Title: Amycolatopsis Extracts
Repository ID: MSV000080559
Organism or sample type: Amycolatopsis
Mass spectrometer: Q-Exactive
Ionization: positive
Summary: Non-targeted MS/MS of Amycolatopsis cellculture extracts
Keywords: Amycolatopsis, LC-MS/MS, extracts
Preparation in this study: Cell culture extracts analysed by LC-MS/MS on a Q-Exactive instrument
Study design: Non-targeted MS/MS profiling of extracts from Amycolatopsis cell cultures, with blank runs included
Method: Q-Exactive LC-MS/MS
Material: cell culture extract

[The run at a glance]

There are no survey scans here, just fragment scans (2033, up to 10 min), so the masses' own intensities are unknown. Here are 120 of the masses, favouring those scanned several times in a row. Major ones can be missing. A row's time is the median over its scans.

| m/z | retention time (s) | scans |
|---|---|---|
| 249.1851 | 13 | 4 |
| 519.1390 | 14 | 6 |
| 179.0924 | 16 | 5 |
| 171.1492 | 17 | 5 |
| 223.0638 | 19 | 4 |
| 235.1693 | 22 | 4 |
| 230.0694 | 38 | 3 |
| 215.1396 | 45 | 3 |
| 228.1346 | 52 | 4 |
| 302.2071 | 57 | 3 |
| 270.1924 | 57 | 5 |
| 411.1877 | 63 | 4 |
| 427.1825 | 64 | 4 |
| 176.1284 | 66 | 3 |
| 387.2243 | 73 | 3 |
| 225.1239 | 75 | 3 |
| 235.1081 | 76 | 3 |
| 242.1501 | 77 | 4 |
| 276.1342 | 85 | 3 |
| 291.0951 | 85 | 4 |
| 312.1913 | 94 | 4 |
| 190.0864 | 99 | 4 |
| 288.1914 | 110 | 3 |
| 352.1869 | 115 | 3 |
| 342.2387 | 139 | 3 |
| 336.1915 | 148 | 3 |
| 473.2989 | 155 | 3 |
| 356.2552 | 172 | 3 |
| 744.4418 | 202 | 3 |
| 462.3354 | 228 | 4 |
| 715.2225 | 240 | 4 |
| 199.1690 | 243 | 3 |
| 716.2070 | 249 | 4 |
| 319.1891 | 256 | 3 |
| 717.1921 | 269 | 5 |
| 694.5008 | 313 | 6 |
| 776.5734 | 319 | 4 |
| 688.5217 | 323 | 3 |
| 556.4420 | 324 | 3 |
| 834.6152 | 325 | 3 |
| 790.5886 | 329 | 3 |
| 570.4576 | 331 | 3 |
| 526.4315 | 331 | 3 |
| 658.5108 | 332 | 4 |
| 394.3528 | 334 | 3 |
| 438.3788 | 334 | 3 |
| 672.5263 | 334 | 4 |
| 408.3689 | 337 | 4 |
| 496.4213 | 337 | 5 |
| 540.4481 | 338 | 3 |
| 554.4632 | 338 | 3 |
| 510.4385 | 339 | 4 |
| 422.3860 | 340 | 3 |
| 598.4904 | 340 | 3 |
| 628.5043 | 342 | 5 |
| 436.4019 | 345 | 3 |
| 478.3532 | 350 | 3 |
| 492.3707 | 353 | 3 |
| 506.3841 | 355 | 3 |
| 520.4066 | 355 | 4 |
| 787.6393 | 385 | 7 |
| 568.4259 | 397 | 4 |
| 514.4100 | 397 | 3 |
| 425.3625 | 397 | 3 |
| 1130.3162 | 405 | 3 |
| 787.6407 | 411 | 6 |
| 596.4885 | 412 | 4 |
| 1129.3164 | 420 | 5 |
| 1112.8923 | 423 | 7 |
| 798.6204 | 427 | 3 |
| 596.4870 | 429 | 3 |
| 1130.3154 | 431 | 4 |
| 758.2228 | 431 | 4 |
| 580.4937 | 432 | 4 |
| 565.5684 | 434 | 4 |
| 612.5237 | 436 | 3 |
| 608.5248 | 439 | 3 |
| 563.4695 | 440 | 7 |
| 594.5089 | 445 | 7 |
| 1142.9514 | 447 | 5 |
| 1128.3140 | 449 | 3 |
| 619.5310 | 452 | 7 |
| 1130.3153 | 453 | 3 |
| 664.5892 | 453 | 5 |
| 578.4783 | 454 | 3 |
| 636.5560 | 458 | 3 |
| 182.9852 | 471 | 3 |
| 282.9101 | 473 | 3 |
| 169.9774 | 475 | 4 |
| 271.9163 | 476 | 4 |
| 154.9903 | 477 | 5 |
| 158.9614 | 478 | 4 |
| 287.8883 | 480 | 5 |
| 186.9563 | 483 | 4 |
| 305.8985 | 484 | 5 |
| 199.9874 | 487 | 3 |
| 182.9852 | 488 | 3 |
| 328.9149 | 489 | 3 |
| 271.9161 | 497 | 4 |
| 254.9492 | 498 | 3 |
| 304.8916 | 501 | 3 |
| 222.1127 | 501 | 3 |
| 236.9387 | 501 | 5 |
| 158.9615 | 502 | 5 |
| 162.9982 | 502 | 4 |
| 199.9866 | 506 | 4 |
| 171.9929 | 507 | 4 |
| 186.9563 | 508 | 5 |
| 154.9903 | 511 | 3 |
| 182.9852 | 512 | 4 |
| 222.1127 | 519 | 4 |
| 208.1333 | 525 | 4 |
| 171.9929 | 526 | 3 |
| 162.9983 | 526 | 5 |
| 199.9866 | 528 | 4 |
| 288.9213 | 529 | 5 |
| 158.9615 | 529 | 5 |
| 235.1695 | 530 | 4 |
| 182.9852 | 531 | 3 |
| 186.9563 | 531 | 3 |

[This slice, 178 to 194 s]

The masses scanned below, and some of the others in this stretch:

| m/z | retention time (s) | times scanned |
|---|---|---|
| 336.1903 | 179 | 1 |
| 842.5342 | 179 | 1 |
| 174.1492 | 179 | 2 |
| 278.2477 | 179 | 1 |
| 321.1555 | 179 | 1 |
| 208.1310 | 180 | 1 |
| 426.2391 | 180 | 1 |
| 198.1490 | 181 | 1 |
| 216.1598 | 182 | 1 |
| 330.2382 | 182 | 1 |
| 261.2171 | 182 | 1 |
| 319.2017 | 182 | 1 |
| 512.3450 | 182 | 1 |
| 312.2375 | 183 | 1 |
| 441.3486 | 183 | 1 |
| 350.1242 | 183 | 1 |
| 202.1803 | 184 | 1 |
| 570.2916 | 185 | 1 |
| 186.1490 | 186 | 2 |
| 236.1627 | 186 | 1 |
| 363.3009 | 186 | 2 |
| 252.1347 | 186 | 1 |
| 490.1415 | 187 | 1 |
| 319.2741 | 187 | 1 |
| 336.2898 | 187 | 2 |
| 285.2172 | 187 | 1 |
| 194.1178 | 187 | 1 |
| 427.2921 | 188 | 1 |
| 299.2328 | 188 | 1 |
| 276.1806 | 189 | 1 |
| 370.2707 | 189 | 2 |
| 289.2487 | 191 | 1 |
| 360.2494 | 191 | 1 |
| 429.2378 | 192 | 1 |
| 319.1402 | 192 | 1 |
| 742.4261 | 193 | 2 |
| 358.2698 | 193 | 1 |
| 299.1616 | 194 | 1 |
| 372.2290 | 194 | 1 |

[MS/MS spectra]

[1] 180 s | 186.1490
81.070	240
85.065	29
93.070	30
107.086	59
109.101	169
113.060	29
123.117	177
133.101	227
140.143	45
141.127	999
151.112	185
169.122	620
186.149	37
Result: Composition C10H20NO2+; not identified further. Confidence 1.00.
Peaks: 186.149 precursor; 169.122 C10H17O2+ (NH3 lost); 151.112 C10H15O+ (H2O + NH3 lost); 141.127 C9H17O+ (CH3NO lost); 133.101 C10H13+ (2 H2O + NH3 lost); 123.117 C9H15+ (CH5NO2 lost); 109.101 C8H13+ (C2H7NO2 lost); 107.086 C8H11+; 81.070 C6H9+

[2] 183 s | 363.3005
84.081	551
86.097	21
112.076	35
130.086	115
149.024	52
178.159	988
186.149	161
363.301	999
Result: Best ion formula, uncertain: C22H39N2O2+. Confidence 0.60.
Peaks: 363.301 precursor; 186.149 C10H20NO2+; 178.159 C12H20N+; 130.086 C6H12NO2+; 84.081 C5H10N+

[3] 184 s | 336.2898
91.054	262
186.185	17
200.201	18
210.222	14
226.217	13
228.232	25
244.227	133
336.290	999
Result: Ion C21H38NO2+, likely [M]+ of C21H38NO2; structure open. Confidence 0.92. Likely class: Benzene and substituted derivatives.
Peaks: 336.290 precursor; 244.227 C14H30NO2+ (C7H8 lost); 228.232 C14H30NO+; 226.217 C14H28NO+; 210.222 C14H28N+; 200.201 C12H26NO+; 186.185 C11H24NO+; 91.054 C7H7+
Candidates for C21H38NO2 [M]+, with the chance of each: 18% C[N+](C)(CCCCCCCCCCC(O)CO)Cc1ccccc1 (in silico); 82% not listed

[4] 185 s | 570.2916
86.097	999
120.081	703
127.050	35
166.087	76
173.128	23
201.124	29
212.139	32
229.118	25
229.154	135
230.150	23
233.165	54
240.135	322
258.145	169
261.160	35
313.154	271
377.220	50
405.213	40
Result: Ion C29H40N5O7+, likely [M+H]+ of C29H39N5O7; structure open. Confidence 0.72.
Peaks: 405.213 C20H29N4O5+; 313.154 C18H21N2O3+; 258.145 C11H20N3O4+; 240.135 C11H18N3O3+; 233.165 C14H21N2O+; 229.154 C11H21N2O3+; 166.087 C9H12NO2+; 120.081 C8H10N+; 86.097 C5H12N+
Candidates for C29H39N5O7 [M+H]+, with the chance of each: 13% CC(C)CC(NC(=O)CNC(=O)C(N)CO)C(=O)NC(Cc1ccccc1)C(=O)NC(Cc1ccccc1)C(=O)O (in silico); 4% CC(C)CC(N)C(=O)NC(Cc1ccccc1)C(=O)NCC(=O)NC(C)C(=O)NC(Cc1ccc(O)cc1)C(=O)O; 83% not listed

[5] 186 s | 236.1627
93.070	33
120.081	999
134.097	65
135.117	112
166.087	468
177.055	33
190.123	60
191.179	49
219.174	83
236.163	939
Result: Best ion formula, uncertain: C12H23NNaO2+. This ion alone may not settle the call. Confidence 0.59.
Peaks: 236.163 precursor; 135.117 C10H15+; 134.097 C9H12N+; 120.081 C8H10N+

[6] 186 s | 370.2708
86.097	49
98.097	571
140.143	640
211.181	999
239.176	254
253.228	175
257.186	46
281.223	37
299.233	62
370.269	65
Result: Best ion formula, uncertain: C19H36N3O4+. This scan alone may not settle the call. Confidence 0.71.
Peaks: 370.269 precursor; 299.233 C16H31N2O3+ (C3H5NO lost); 257.186 C13H25N2O3+; 253.228 C15H29N2O+; 239.176 C13H23N2O2+; 211.181 C12H23N2O+; 140.143 C9H18N+; 98.097 C6H12N+; 86.097 C5H12N+

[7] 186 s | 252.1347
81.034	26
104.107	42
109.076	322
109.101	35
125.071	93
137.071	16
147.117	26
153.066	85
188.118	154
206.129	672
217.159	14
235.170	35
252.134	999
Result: Best ion formula, uncertain: C12H18N3O3+. Confidence 0.63.
Peaks: 252.134 precursor; 206.129 C11H16N3O+ (CH2O2 lost); 188.118 C11H14N3+ (CH2O2 + H2O lost); 153.066 C7H9N2O2+ (C5H9NO lost); 125.071 C6H9N2O+; 109.101 C8H13+; 109.076 C6H9N2+; 104.107 C5H14NO+

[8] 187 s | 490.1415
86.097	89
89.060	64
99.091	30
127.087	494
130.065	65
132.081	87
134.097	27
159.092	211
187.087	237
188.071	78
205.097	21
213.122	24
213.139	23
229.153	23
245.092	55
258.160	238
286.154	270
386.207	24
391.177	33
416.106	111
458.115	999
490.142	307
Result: Mass differences fit CH4O to 458.115. Small ions: 159.092 C10H11N2+, 132.081 C9H10N+, 130.065 C9H8N+, 89.060 C4H9O2+, 86.097 C5H12N+. Ranked ion formulas (unconfirmed): C17H24N5O12+ 0.21. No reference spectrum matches.

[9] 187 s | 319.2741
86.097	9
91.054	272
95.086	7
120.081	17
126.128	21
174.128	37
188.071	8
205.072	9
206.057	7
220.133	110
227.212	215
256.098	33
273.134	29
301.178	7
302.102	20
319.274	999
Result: Ion C20H35N2O+, likely [M+H]+ of C20H34N2O; structure open. Confidence 0.73.
Peaks: 319.274 precursor; 227.212 C13H27N2O+ (C7H8 lost); 174.128 C12H16N+; 126.128 C8H16N+; 120.081 C8H10N+; 91.054 C7H7+

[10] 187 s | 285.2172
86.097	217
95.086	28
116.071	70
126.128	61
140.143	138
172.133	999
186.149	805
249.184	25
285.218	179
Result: Composition C15H29N2O3+; not identified further. Confidence 1.00. Likely class: Carboxylic acids and derivatives.
Peaks: 285.218 precursor; 186.149 C10H20NO2+ (C5H9NO lost); 172.133 C9H18NO2+; 140.143 C9H18N+; 126.128 C8H16N+; 116.071 C5H10NO2+; 86.097 C5H12N+

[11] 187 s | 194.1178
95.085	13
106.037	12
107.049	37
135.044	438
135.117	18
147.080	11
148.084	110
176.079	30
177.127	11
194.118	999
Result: Composition C11H16NO2+; not identified further. Confidence 1.00.
Peaks: 194.118 precursor; 135.117 C10H15+ (CHNO2 lost); 135.044 C8H7O2+ (C3H9N lost); 107.049 C7H7O+ (C4H9NO lost)

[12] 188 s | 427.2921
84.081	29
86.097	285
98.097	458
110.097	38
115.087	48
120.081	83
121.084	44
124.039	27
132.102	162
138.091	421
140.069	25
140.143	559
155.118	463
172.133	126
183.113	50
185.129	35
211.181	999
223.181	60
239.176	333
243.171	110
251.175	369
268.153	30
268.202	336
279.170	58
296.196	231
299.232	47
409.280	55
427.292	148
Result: Ion C21H39N4O5+, likely [M+H]+ of C21H38N4O5; structure open. Confidence 0.77.
Peaks: 427.292 precursor; 409.280 C21H37N4O4+ (H2O lost); 299.232 C16H31N2O3+; 296.196 C15H26N3O3+; 279.170 C15H23N2O3+; 268.202 C14H26N3O2+; 251.175 C14H23N2O2+; 243.171 C12H23N2O3+; 239.176 C13H23N2O2+; 223.181 C13H23N2O+; 211.181 C12H23N2O+; 183.113 C9H15N2O2+; 172.133 C9H18NO2+; 155.118 C8H15N2O+; 140.143 C9H18N+; 138.091 C8H12NO+; 132.102 C6H14NO2+; 120.081 C8H10N+; 115.087 C5H11N2O+; 98.097 C6H12N+; 86.097 C5H12N+

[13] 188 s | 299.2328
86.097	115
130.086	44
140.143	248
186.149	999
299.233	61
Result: Level 4: C16H30N2O3 | [M+H]+.
Peaks: 299.233 precursor; 186.149 C10H20NO2+; 140.143 C9H18N+; 130.086 C6H12NO2+; 86.097 C5H12N+

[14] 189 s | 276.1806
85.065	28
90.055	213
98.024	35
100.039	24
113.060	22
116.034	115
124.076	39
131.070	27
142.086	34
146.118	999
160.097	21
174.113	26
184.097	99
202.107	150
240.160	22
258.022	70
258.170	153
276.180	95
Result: Ion C13H26NO5+, likely [M+H]+ of C13H25NO5; structure open. Confidence 0.97. Likely class: Carboxylic acids and derivatives.
Peaks: 276.180 precursor; 258.170 C13H24NO4+ (H2O lost); 202.107 C9H16NO4+ (C4H10O lost); 146.118 C7H16NO2+; 116.034 C4H6NO3+; 90.055 C3H8NO2+

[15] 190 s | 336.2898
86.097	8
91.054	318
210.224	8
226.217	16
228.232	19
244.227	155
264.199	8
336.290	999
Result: Ion C21H38NO2+, likely [M]+ of C21H38NO2; structure open. Confidence 0.92. Likely class: Benzene and substituted derivatives.
Peaks: 336.290 precursor; 244.227 C14H30NO2+ (C7H8 lost); 228.232 C14H30NO+; 226.217 C14H28NO+; 91.054 C7H7+
Candidates for C21H38NO2 [M]+, with the chance of each: 18% C[N+](C)(CCCCCCCCCCC(O)CO)Cc1ccccc1 (in silico); 82% not listed

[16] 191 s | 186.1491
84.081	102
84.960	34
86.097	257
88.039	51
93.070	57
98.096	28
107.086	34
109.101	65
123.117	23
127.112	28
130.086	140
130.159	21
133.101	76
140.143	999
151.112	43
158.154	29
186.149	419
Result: Composition C10H20NO2+; not identified further. Confidence 1.00. Likely class: Carboxylic acids and derivatives.
Peaks: 186.149 precursor; 151.112 C10H15O+ (H2O + NH3 lost); 140.143 C9H18N+ (CH2O2 lost); 133.101 C10H13+ (2 H2O + NH3 lost); 130.086 C6H12NO2+ (C4H8 lost); 109.101 C8H13+ (C2H7NO2 lost); 93.070 C7H9+; 88.039 C3H6NO2+ (C7H14 lost); 86.097 C5H12N+; 84.081 C5H10N+

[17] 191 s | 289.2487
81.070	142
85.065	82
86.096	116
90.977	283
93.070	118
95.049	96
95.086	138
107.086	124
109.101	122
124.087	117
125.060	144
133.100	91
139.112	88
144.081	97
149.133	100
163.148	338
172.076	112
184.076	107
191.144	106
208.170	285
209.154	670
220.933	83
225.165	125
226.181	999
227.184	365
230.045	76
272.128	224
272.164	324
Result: Best ion formula, uncertain: C15H33N2O3+. This ion alone may not settle the call. Confidence 0.69.
Peaks: 226.181 C13H24NO2+; 208.170 C13H22NO+; 163.148 C12H19+; 149.133 C11H17+; 139.112 C9H15O+; 133.100 C10H13+; 125.060 C7H9O2+; 109.101 C8H13+; 107.086 C8H11+; 95.086 C7H11+; 95.049 C6H7O+; 93.070 C7H9+; 86.096 C5H12N+; 85.065 C5H9O+; 81.070 C6H9+

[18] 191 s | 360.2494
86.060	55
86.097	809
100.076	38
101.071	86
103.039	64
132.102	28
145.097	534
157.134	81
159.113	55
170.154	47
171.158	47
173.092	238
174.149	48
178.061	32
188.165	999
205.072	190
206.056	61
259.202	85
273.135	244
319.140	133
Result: Best ion formula, uncertain: C17H34N3O5+. Confidence 0.60.
Peaks: 259.202 C13H27N2O3+; 188.165 C10H22NO2+; 174.149 C9H20NO2+; 173.092 C7H13N2O3+; 170.154 C10H20NO+; 159.113 C7H15N2O2+; 157.134 C8H17N2O+; 145.097 C6H13N2O2+; 103.039 C4H7O3+; 101.071 C4H9N2O+; 86.097 C5H12N+; 86.060 C4H8NO+

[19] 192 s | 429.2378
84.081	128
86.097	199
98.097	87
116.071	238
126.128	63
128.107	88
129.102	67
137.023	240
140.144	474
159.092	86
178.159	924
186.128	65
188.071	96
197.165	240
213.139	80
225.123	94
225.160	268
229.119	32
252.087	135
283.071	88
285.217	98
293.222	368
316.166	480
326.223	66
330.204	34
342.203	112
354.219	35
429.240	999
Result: Small ions: 159.092 C10H11N2+, 140.144 C9H18N+, 129.102 C6H13N2O+, 126.128 C8H16N+, 116.071 C5H10NO2+, 98.097 C6H12N+, 86.097 C5H12N+, 84.081 C5H10N+. Ranked ion formulas (unconfirmed): C24H33N2O5+ 0.40. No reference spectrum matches.

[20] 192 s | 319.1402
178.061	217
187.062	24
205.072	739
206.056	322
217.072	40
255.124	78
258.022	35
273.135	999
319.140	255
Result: Ion C15H19N4O4+, likely [M+H]+ of C15H18N4O4; structure open. Confidence 0.99. Likely class: Carboxylic acids and derivatives.
Peaks: 319.140 precursor; 273.135 C14H17N4O2+ (CH2O2 lost); 255.124 C14H15N4O+ (CH2O2 + H2O lost); 206.056 C9H8N3O3+; 205.072 C9H9N4O2+; 178.061 C8H8N3O2+
Candidates for C15H18N4O4 [M+H]+, with the chance of each: 15% CCC(C)C(NC(=O)c1ccc2nc(C)[nH]c(=O)c2n1)C(=O)O (in silico); 85% not listed

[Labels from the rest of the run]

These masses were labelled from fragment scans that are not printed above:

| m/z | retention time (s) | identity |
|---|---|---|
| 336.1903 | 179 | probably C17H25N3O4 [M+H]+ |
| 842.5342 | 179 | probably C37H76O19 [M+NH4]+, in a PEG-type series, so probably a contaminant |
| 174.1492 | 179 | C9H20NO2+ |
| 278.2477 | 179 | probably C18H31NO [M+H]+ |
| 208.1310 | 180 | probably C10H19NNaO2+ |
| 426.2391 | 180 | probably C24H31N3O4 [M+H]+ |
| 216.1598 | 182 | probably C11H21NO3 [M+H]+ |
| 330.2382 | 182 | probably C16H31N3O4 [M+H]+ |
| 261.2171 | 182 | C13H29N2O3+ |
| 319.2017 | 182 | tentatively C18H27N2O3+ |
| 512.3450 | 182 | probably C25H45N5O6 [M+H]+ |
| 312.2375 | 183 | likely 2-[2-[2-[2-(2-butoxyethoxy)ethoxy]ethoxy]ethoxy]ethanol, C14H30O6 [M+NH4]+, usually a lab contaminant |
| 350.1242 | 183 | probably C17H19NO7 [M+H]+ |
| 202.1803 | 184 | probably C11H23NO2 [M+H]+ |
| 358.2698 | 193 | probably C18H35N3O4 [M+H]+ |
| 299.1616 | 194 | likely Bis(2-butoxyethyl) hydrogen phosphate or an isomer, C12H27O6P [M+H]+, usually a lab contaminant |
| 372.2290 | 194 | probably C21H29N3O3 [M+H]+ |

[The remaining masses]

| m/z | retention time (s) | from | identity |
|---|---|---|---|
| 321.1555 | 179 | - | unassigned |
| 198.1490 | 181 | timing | probably [M+H-H2O]+ of the molecule that gives 216.1598 (C11H21NO3) |
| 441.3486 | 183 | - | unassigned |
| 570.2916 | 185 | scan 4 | probably C29H39N5O7 [M+H]+ |
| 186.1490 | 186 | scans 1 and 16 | C10H20NO2+ |
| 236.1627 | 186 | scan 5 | tentatively C12H23NNaO2+ |
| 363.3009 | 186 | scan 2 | tentatively C22H39N2O2+ |
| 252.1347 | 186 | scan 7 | tentatively C12H18N3O3+ |
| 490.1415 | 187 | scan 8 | unassigned |
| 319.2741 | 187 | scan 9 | probably C20H34N2O [M+H]+ |
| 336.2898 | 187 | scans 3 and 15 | probably C21H38NO2 [M]+ |
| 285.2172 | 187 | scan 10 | C15H29N2O3+ |
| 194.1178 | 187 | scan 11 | C11H16NO2+ |
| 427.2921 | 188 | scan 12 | probably C21H38N4O5 [M+H]+ |
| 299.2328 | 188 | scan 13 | probably C16H30N2O3 [M+H]+ |
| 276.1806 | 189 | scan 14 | probably C13H25NO5 [M+H]+ |
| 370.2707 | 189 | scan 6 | tentatively C19H36N3O4+ |
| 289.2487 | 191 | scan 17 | tentatively C15H33N2O3+ |
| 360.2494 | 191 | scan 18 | tentatively C17H34N3O5+ |
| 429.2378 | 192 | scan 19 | unassigned |
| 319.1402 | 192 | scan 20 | probably C15H18N4O4 [M+H]+ |
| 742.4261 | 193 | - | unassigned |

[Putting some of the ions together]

- At 182 s, 2 masses probably come from one molecule, C11H21NO3: 216.1598 [M+H]+ and 198.1490 [M+H-H2O]+.